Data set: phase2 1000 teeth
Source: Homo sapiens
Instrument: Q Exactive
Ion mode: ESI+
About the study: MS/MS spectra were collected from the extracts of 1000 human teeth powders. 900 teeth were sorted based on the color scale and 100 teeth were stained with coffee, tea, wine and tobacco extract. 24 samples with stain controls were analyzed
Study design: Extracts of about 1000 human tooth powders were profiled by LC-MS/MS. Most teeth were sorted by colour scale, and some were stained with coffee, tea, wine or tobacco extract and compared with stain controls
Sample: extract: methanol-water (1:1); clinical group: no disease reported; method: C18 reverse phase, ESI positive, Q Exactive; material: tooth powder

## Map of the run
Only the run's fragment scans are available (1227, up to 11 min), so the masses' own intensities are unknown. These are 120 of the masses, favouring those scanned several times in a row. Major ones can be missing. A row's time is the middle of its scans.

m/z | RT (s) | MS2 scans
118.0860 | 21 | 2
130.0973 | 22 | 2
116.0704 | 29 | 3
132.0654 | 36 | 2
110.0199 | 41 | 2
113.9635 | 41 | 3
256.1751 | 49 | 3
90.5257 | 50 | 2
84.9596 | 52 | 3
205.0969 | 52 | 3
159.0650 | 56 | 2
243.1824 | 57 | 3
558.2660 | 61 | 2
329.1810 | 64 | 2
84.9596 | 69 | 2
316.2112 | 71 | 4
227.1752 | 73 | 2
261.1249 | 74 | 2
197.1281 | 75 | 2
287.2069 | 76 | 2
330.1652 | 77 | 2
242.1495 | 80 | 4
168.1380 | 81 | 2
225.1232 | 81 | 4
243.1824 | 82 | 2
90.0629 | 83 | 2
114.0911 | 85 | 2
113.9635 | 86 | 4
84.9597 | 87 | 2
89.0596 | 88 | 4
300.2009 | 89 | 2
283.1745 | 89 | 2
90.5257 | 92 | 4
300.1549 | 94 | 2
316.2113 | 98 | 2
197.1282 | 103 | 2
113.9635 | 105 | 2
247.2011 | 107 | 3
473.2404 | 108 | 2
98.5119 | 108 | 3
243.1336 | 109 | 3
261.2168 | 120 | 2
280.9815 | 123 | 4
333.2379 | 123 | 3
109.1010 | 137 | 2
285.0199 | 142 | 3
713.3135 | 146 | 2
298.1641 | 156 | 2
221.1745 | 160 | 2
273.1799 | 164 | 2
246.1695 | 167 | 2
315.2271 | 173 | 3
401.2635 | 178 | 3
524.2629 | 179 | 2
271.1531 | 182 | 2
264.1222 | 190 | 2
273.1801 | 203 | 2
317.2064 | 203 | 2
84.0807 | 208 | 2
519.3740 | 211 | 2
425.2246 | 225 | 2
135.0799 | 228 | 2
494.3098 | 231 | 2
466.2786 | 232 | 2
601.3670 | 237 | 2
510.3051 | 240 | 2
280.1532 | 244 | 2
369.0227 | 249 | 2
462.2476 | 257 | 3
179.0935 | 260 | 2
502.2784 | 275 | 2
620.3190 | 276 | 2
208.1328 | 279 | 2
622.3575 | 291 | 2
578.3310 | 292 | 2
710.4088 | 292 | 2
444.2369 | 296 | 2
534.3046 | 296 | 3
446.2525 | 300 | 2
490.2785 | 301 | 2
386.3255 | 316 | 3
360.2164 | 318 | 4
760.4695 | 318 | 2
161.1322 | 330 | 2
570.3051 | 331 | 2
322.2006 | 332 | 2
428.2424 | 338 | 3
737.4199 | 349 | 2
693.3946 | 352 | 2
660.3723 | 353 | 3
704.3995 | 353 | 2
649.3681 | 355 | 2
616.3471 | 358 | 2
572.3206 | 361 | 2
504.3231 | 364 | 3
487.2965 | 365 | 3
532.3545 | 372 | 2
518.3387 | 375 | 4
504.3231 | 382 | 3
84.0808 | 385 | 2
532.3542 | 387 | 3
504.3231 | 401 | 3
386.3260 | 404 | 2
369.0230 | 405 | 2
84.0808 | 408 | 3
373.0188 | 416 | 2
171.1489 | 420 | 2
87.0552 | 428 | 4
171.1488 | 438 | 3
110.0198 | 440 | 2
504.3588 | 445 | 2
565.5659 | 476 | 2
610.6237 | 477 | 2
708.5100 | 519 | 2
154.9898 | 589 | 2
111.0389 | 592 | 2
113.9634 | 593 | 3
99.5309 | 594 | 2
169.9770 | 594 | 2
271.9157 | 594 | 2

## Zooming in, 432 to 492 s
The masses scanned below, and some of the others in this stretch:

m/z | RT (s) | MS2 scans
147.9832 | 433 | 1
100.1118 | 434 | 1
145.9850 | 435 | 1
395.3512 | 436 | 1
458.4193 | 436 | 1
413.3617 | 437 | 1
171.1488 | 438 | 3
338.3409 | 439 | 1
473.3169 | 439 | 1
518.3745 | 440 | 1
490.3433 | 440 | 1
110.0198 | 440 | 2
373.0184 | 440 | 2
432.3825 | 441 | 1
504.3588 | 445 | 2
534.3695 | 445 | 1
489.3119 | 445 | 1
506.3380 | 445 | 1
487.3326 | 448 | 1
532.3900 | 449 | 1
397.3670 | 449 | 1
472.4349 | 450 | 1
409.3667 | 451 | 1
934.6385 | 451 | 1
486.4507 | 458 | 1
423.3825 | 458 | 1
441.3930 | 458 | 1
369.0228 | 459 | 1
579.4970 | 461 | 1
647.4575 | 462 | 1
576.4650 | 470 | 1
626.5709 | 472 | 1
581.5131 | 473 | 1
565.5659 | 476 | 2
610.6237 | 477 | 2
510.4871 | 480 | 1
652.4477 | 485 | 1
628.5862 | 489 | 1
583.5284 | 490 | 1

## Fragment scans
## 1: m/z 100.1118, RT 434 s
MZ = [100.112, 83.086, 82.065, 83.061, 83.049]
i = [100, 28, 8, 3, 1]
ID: Ion formula C6H14N+; adduct and structure open. Estimated probability 1.00.
Assigned peaks:
- 83.086: C6H11+ (loss of NH3)
- 100.112: precursor

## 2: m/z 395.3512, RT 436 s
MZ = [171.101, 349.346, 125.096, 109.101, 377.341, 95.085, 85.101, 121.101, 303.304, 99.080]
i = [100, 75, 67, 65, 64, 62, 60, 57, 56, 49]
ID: Ion formula C25H47O3+; adduct and structure open. Estimated probability 0.96.
Assigned peaks:
- 85.101: C6H13+
- 95.085: C7H11+
- 99.080: C6H11O+
- 109.101: C8H13+
- 121.101: C9H13+
- 125.096: C8H13O+
- 171.101: C9H15O3+
- 303.304: C22H39+ (loss of C3H8O3)
- 349.346: C24H45O+ (loss of CH2O2)
- 377.341: C25H45O2+ (loss of H2O)

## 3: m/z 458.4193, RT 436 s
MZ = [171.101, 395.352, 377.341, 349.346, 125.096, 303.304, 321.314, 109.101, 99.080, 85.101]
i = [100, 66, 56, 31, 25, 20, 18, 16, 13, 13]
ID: Ion C27H56NO4+, likely [M+NH4]+ of C27H52O4; structure open. Estimated probability 0.98.
Assigned peaks:
- 85.101: C6H13+
- 99.080: C6H11O+
- 109.101: C8H13+
- 125.096: C8H13O+
- 171.101: C9H15O3+
- 349.346: C24H45O+
- 377.341: C25H45O2+
- 395.352: C25H47O3+

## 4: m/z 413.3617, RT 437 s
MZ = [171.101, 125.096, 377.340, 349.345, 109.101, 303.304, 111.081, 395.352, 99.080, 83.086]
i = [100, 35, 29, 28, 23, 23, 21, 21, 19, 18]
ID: Ion C25H49O4+, likely [M+H]+ of C25H48O4; structure open. Estimated probability 0.94.
Assigned peaks:
- 83.086: C6H11+
- 99.080: C6H11O+
- 109.101: C8H13+
- 111.081: C7H11O+
- 125.096: C8H13O+
- 171.101: C9H15O3+
- 303.304: C22H39+
- 349.345: C24H45O+ (loss of CH2O2 + H2O)
- 377.340: C25H45O2+ (loss of 2 H2O)
- 395.352: C25H47O3+ (loss of H2O)

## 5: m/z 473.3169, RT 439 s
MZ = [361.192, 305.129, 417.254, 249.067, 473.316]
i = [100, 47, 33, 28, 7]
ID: Ion C29H46O3P+, likely [M+H]+ of C29H45O3P; structure open. Estimated probability 0.93. Likely class: Benzene and substituted derivatives.
Possible structures for C29H45O3P [M+H]+ (probability):
- CC(C)(C)c1ccc(OP(C)(=O)Oc2ccc(C(C)(C)C)cc2C(C)(C)C)c(C(C)(C)C)c1: 25%
- bis(2,4-ditert-butylphenyl) methyl phosphite, COP(Oc1ccc(C(C)(C)C)cc1C(C)(C)C)Oc1ccc(C(C)(C)C)cc1C(C)(C)C: 14%
- Cc1cc(C(C)(C)C)c(OP(O)Oc2ccc(C(C)(C)C)cc2C(C)(C)C)c(C(C)(C)C)c1: 11%
- something else: 50%
Assigned peaks:
- 249.067: C13H14O3P+
- 305.129: C17H22O3P+ (loss of C12H24)
- 361.192: C21H30O3P+ (loss of C8H16)
- 417.254: C25H38O3P+ (loss of C4H8)
- 473.316: precursor

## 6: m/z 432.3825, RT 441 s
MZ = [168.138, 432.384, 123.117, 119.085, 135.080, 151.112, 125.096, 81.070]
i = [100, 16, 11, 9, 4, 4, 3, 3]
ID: Ion formula C28H50NO2+; adduct and structure open. Estimated probability 0.99.
Assigned peaks:
- 119.085: C9H11+
- 123.117: C9H15+
- 168.138: C10H18NO+
- 432.384: precursor

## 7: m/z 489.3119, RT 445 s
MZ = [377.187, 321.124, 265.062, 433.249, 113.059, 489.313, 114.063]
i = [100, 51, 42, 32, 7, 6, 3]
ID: Ion C29H46O4P+, likely [M+H]+ of C29H45O4P; structure open. Estimated probability 0.95. Likely class: Organic phosphoric acids and derivatives.
Assigned peaks:
- 265.062: C13H14O4P+
- 321.124: C17H22O4P+ (loss of C12H24)
- 377.187: C21H30O4P+ (loss of C8H16)
- 433.249: C25H38O4P+ (loss of C4H8)
- 489.313: precursor

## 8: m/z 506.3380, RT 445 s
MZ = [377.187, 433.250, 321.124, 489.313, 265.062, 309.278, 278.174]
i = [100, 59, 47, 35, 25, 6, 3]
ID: Comes out with scan 7, and together they fit one molecule, C29H45O4P, as [M+H]+ there and [M+NH4]+ here. Tentatively bis(2,4-ditert-butylphenyl) methyl phosphate, COP(=O)(Oc1ccc(C(C)(C)C)cc1C(C)(C)C)Oc1ccc(C(C)(C)C)cc1C(C)(C)C (C29H45O4P, [M+NH4]+). Estimated probability 0.64.
Possible structures for C29H45O4P [M+NH4]+ (probability):
- bis(2,4-ditert-butylphenyl) methyl phosphate, COP(=O)(Oc1ccc(C(C)(C)C)cc1C(C)(C)C)Oc1ccc(C(C)(C)C)cc1C(C)(C)C: 64%
- something else: 36%
Assigned peaks:
- 265.062: C13H14O4P+
- 321.124: C17H22O4P+ (loss of C12H27N)
- 377.187: C21H30O4P+ (loss of C8H19N)
- 433.250: C25H38O4P+ (loss of C4H11N)
- 489.313: C29H46O4P+ (loss of NH3)

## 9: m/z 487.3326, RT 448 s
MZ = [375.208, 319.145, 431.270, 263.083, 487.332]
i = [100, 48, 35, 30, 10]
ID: Ion C30H48O3P+, likely [M+H]+ of C30H47O3P; structure open. Estimated probability 0.98.
Possible structures for C30H47O3P [M+H]+ (probability):
- CCP(=O)(Oc1ccc(C(C)(C)C)cc1C(C)(C)C)Oc1ccc(C(C)(C)C)cc1C(C)(C)C (in silico): 8%
- bis(2,4-ditert-butyl-6-methylphenyl) hydrogen phosphite, Cc1cc(C(C)(C)C)cc(C(C)(C)C)c1OP(O)Oc1c(C)cc(C(C)(C)C)cc1C(C)(C)C: 6%
- bis(2,4-ditert-butylphenyl) ethyl phosphite, CCOP(Oc1ccc(C(C)(C)C)cc1C(C)(C)C)Oc1ccc(C(C)(C)C)cc1C(C)(C)C: 4%
- bis(2,6-ditert-butyl-4-methylphenyl) hydrogen phosphite, Cc1cc(C(C)(C)C)c(OP(O)Oc2c(C(C)(C)C)cc(C)cc2C(C)(C)C)c(C(C)(C)C)c1: 4%
- something else: 78%
Assigned peaks:
- 263.083: C14H16O3P+
- 319.145: C18H24O3P+ (loss of C12H24)
- 375.208: C22H32O3P+ (loss of C8H16)
- 431.270: C26H40O3P+ (loss of C4H8)
- 487.332: precursor

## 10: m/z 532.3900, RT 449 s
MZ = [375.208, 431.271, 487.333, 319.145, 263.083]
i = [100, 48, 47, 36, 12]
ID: Ion formula C32H55NO3P+; adduct and structure open. Estimated probability 0.98. Likely class: Benzene and substituted derivatives.
Assigned peaks:
- 263.083: C14H16O3P+
- 319.145: C18H24O3P+
- 375.208: C22H32O3P+ (loss of C10H23N)
- 431.271: C26H40O3P+ (loss of C6H15N)
- 487.333: C30H48O3P+ (loss of C2H7N)

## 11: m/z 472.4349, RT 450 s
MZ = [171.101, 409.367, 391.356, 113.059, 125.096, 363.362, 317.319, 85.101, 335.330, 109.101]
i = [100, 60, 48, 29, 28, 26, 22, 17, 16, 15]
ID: Ion C28H58NO4+, likely [M+NH4]+ of C28H54O4; structure open. Estimated probability 0.96.
Assigned peaks:
- 85.101: C6H13+
- 109.101: C8H13+
- 113.059: C6H9O2+
- 125.096: C8H13O+
- 171.101: C9H15O3+
- 363.362: C25H47O+
- 391.356: C26H47O2+
- 409.367: C26H49O3+

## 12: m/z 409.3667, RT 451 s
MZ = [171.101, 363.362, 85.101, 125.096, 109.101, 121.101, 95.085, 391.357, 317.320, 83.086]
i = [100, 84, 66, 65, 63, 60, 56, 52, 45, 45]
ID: Ion formula C26H49O3+; adduct and structure open. Estimated probability 0.98.
Assigned peaks:
- 83.086: C6H11+
- 85.101: C6H13+
- 95.085: C7H11+
- 109.101: C8H13+
- 121.101: C9H13+
- 125.096: C8H13O+
- 171.101: C9H15O3+
- 317.320: C23H41+ (loss of C3H8O3)
- 363.362: C25H47O+ (loss of CH2O2)
- 391.357: C26H47O2+ (loss of H2O)

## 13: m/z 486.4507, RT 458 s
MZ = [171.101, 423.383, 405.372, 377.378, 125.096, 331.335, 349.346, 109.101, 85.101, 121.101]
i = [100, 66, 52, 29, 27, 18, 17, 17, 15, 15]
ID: Ion C29H60NO4+, likely [M+NH4]+ of C29H56O4; structure open. Estimated probability 0.97. Likely class: Fatty Acyls.
Assigned peaks:
- 85.101: C6H13+
- 109.101: C8H13+
- 121.101: C9H13+
- 125.096: C8H13O+
- 171.101: C9H15O3+
- 377.378: C26H49O+
- 405.372: C27H49O2+
- 423.383: C27H51O3+

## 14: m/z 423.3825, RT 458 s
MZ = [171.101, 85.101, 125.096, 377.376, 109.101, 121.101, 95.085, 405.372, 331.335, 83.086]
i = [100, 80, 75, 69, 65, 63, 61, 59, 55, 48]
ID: Ion formula C27H51O3+; adduct and structure open. Estimated probability 0.93.
Assigned peaks:
- 83.086: C6H11+
- 85.101: C6H13+
- 95.085: C7H11+
- 109.101: C8H13+
- 121.101: C9H13+
- 125.096: C8H13O+
- 171.101: C9H15O3+
- 331.335: C24H43+ (loss of C3H8O3)
- 377.376: C26H49O+ (loss of CH2O2)
- 405.372: C27H49O2+ (loss of H2O)

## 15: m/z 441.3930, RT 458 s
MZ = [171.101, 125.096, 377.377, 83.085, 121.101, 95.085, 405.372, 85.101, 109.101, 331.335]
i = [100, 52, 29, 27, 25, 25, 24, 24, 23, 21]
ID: Ion C27H53O4+, likely [M+H]+ of C27H52O4; structure open. Estimated probability 0.95.
Assigned peaks:
- 83.085: C6H11+
- 85.101: C6H13+
- 95.085: C7H11+
- 109.101: C8H13+
- 121.101: C9H13+
- 125.096: C8H13O+
- 171.101: C9H15O3+
- 331.335: C24H43+
- 377.377: C26H49O+ (loss of CH2O2 + H2O)
- 405.372: C27H49O2+ (loss of 2 H2O)

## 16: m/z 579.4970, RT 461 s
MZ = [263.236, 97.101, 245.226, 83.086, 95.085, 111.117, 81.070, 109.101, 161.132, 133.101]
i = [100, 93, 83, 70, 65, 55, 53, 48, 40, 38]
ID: Ion formula probably C36H67O5+. Estimated probability 0.52.
Assigned peaks:
- 81.070: C6H9+
- 83.086: C6H11+
- 95.085: C7H11+
- 97.101: C7H13+
- 109.101: C8H13+
- 111.117: C8H15+
- 133.101: C10H13+
- 161.132: C12H17+
- 245.226: C18H29+
- 263.236: C18H31O+

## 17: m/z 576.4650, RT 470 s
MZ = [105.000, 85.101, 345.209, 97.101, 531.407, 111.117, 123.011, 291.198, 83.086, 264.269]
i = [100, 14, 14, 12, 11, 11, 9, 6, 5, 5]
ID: Ion C32H66NO5S+, likely [M+NH4]+ of C32H62O5S; structure open. Estimated probability 0.95. Likely class: Carboxylic acids and derivatives.
Assigned peaks:
- 83.086: C6H11+
- 85.101: C6H13+
- 97.101: C7H13+
- 105.000: C3H5O2S+
- 111.117: C8H15+
- 123.011: C3H7O3S+
- 264.269: C18H34N+
- 291.198: C15H31O3S+
- 531.407: C30H59O5S+ (loss of C2H7N)

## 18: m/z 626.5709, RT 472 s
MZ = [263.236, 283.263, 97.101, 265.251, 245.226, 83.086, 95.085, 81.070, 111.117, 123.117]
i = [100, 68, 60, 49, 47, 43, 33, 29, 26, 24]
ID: Ion C38H76NO5+, likely [M+NH4]+ of C38H72O5; structure open. Estimated probability 0.89. Likely class: Fatty Acyls.
Assigned peaks:
- 81.070: C6H9+
- 83.086: C6H11+
- 95.085: C7H11+
- 97.101: C7H13+
- 111.117: C8H15+
- 123.117: C9H15+
- 245.226: C18H29+
- 263.236: C18H31O+
- 265.251: C18H33O+
- 283.263: C18H35O2+

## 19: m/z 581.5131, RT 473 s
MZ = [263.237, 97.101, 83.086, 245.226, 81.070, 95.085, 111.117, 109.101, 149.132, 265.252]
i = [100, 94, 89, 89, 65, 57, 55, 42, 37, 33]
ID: Ion formula probably C36H69O5+. Estimated probability 0.72.
Assigned peaks:
- 81.070: C6H9+
- 83.086: C6H11+
- 95.085: C7H11+
- 97.101: C7H13+
- 109.101: C8H13+
- 111.117: C8H15+
- 149.132: C11H17+
- 245.226: C18H29+
- 263.237: C18H31O+
- 265.252: C18H33O+

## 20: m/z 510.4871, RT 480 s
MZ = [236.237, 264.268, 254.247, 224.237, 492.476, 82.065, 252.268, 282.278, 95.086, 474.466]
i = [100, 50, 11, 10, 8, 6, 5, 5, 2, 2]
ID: Lipid: Cer 32:1;O2 (C32H63NO3, [M+H]+).
Assigned peaks:
- 82.065: C5H8N+
- 224.237: C15H30N+
- 236.237: C16H30N+
- 252.268: C17H34N+
- 254.247: C16H32NO+
- 264.268: C18H34N+
- 282.278: C18H36NO+
- 492.476: C32H62NO2+ (loss of H2O)

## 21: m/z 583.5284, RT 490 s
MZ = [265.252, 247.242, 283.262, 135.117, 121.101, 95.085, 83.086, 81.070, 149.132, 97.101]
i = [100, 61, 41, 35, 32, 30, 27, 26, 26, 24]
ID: Ion C36H71O5+, likely [M+H]+ of C36H70O5; structure open. Estimated probability 0.93. Likely class: Fatty Acyls.
Possible structures for C36H70O5 [M+H]+ (probability):
- 12-(12-hydroxyoctadecanoyloxy)octadecanoic acid, CCCCCCC(O)CCCCCCCCCCC(=O)OC(CCCCCC)CCCCCCCCCCC(=O)O: 17%
- 12-(7-hydroxyoctadecanoyloxy)octadecanoic acid, CCCCCCCCCCCC(O)CCCCCC(=O)OC(CCCCCC)CCCCCCCCCCC(=O)O: 5%
- 8-hydroxyoctadecanoyl 8-hydroxyoctadecanoate, CCCCCCCCCCC(O)CCCCCCC(=O)OC(=O)CCCCCCC(O)CCCCCCCCCC: 3%
- something else: 75%
Assigned peaks:
- 81.070: C6H9+
- 83.086: C6H11+
- 95.085: C7H11+
- 97.101: C7H13+
- 121.101: C9H13+
- 135.117: C10H15+
- 149.132: C11H17+
- 247.242: C18H31+
- 265.252: C18H33O+

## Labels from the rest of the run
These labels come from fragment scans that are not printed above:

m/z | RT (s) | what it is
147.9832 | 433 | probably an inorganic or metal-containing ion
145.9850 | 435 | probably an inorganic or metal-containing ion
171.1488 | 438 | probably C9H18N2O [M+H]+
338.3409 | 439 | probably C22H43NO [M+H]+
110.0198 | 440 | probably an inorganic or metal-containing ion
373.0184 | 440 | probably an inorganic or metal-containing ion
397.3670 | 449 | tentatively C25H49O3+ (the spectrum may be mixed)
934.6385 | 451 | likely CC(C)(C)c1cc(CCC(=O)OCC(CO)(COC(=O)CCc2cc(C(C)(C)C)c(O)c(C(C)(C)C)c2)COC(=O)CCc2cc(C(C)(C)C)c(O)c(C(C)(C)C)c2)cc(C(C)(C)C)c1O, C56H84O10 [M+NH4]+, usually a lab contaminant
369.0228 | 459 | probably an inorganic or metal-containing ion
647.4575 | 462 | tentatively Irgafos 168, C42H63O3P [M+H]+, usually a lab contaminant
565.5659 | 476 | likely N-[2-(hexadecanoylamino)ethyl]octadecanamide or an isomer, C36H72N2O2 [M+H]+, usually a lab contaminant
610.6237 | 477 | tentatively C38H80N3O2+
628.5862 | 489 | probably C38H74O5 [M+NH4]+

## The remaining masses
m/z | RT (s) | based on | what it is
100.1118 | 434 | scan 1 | C6H14N+
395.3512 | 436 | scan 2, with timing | probably [M+H-H2O]+ of the molecule that gives 413.3617 (C25H48O4)
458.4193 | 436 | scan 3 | probably C27H52O4 [M+NH4]+
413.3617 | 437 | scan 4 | probably C25H48O4 [M+H]+
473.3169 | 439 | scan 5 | probably C29H45O3P [M+H]+
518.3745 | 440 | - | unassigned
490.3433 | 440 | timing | probably [M+NH4]+ of the molecule that gives 473.3169 (C29H45O3P)
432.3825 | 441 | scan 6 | C28H50NO2+
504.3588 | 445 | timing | probably [M+NH4]+ of the molecule that gives 487.3326 (C30H47O3P)
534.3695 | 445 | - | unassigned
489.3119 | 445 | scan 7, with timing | probably [M+H]+ of the molecule that gives 506.3380 (tentatively bis(2,4-ditert-butylphenyl) methyl phosphate), usually a lab contaminant
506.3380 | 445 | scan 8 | tentatively bis(2,4-ditert-butylphenyl) methyl phosphate, C29H45O4P [M+NH4]+, usually a lab contaminant
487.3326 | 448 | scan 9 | probably C30H47O3P [M+H]+
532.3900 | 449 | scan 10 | C32H55NO3P+
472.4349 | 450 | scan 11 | probably C28H54O4 [M+NH4]+
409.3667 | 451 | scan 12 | C26H49O3+
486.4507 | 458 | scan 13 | probably C29H56O4 [M+NH4]+
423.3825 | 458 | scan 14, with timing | probably [M+H-H2O]+ of the molecule that gives 441.3930 (C27H52O4)
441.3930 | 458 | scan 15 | probably C27H52O4 [M+H]+
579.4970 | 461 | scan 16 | tentatively C36H67O5+
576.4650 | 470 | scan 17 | probably C32H62O5S [M+NH4]+
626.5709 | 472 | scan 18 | probably C38H72O5 [M+NH4]+
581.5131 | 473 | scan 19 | tentatively C36H69O5+
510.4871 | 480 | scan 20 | Cer 32:1;O2, C32H63NO3 [M+H]+
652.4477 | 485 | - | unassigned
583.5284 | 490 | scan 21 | probably C36H70O5 [M+H]+

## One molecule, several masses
- At 437 s, 2 masses probably come from one molecule, C25H48O4: 413.3617 [M+H]+ and 395.3512 [M+H-H2O]+.
- At 439 s, 2 masses probably come from one molecule, C29H45O3P: 473.3169 [M+H]+ and 490.3433 [M+NH4]+.
- At 445 s, 2 masses probably come from one molecule, tentatively bis(2,4-ditert-butylphenyl) methyl phosphate (C29H45O4P), usually a lab contaminant: 506.3380 [M+NH4]+ and 489.3119 [M+H]+.
- At 448 s, 2 masses probably come from one molecule, C30H47O3P: 487.3326 [M+H]+ and 504.3588 [M+NH4]+.
- At 458 s, 2 masses probably come from one molecule, C27H52O4: 441.3930 [M+H]+ and 423.3825 [M+H-H2O]+.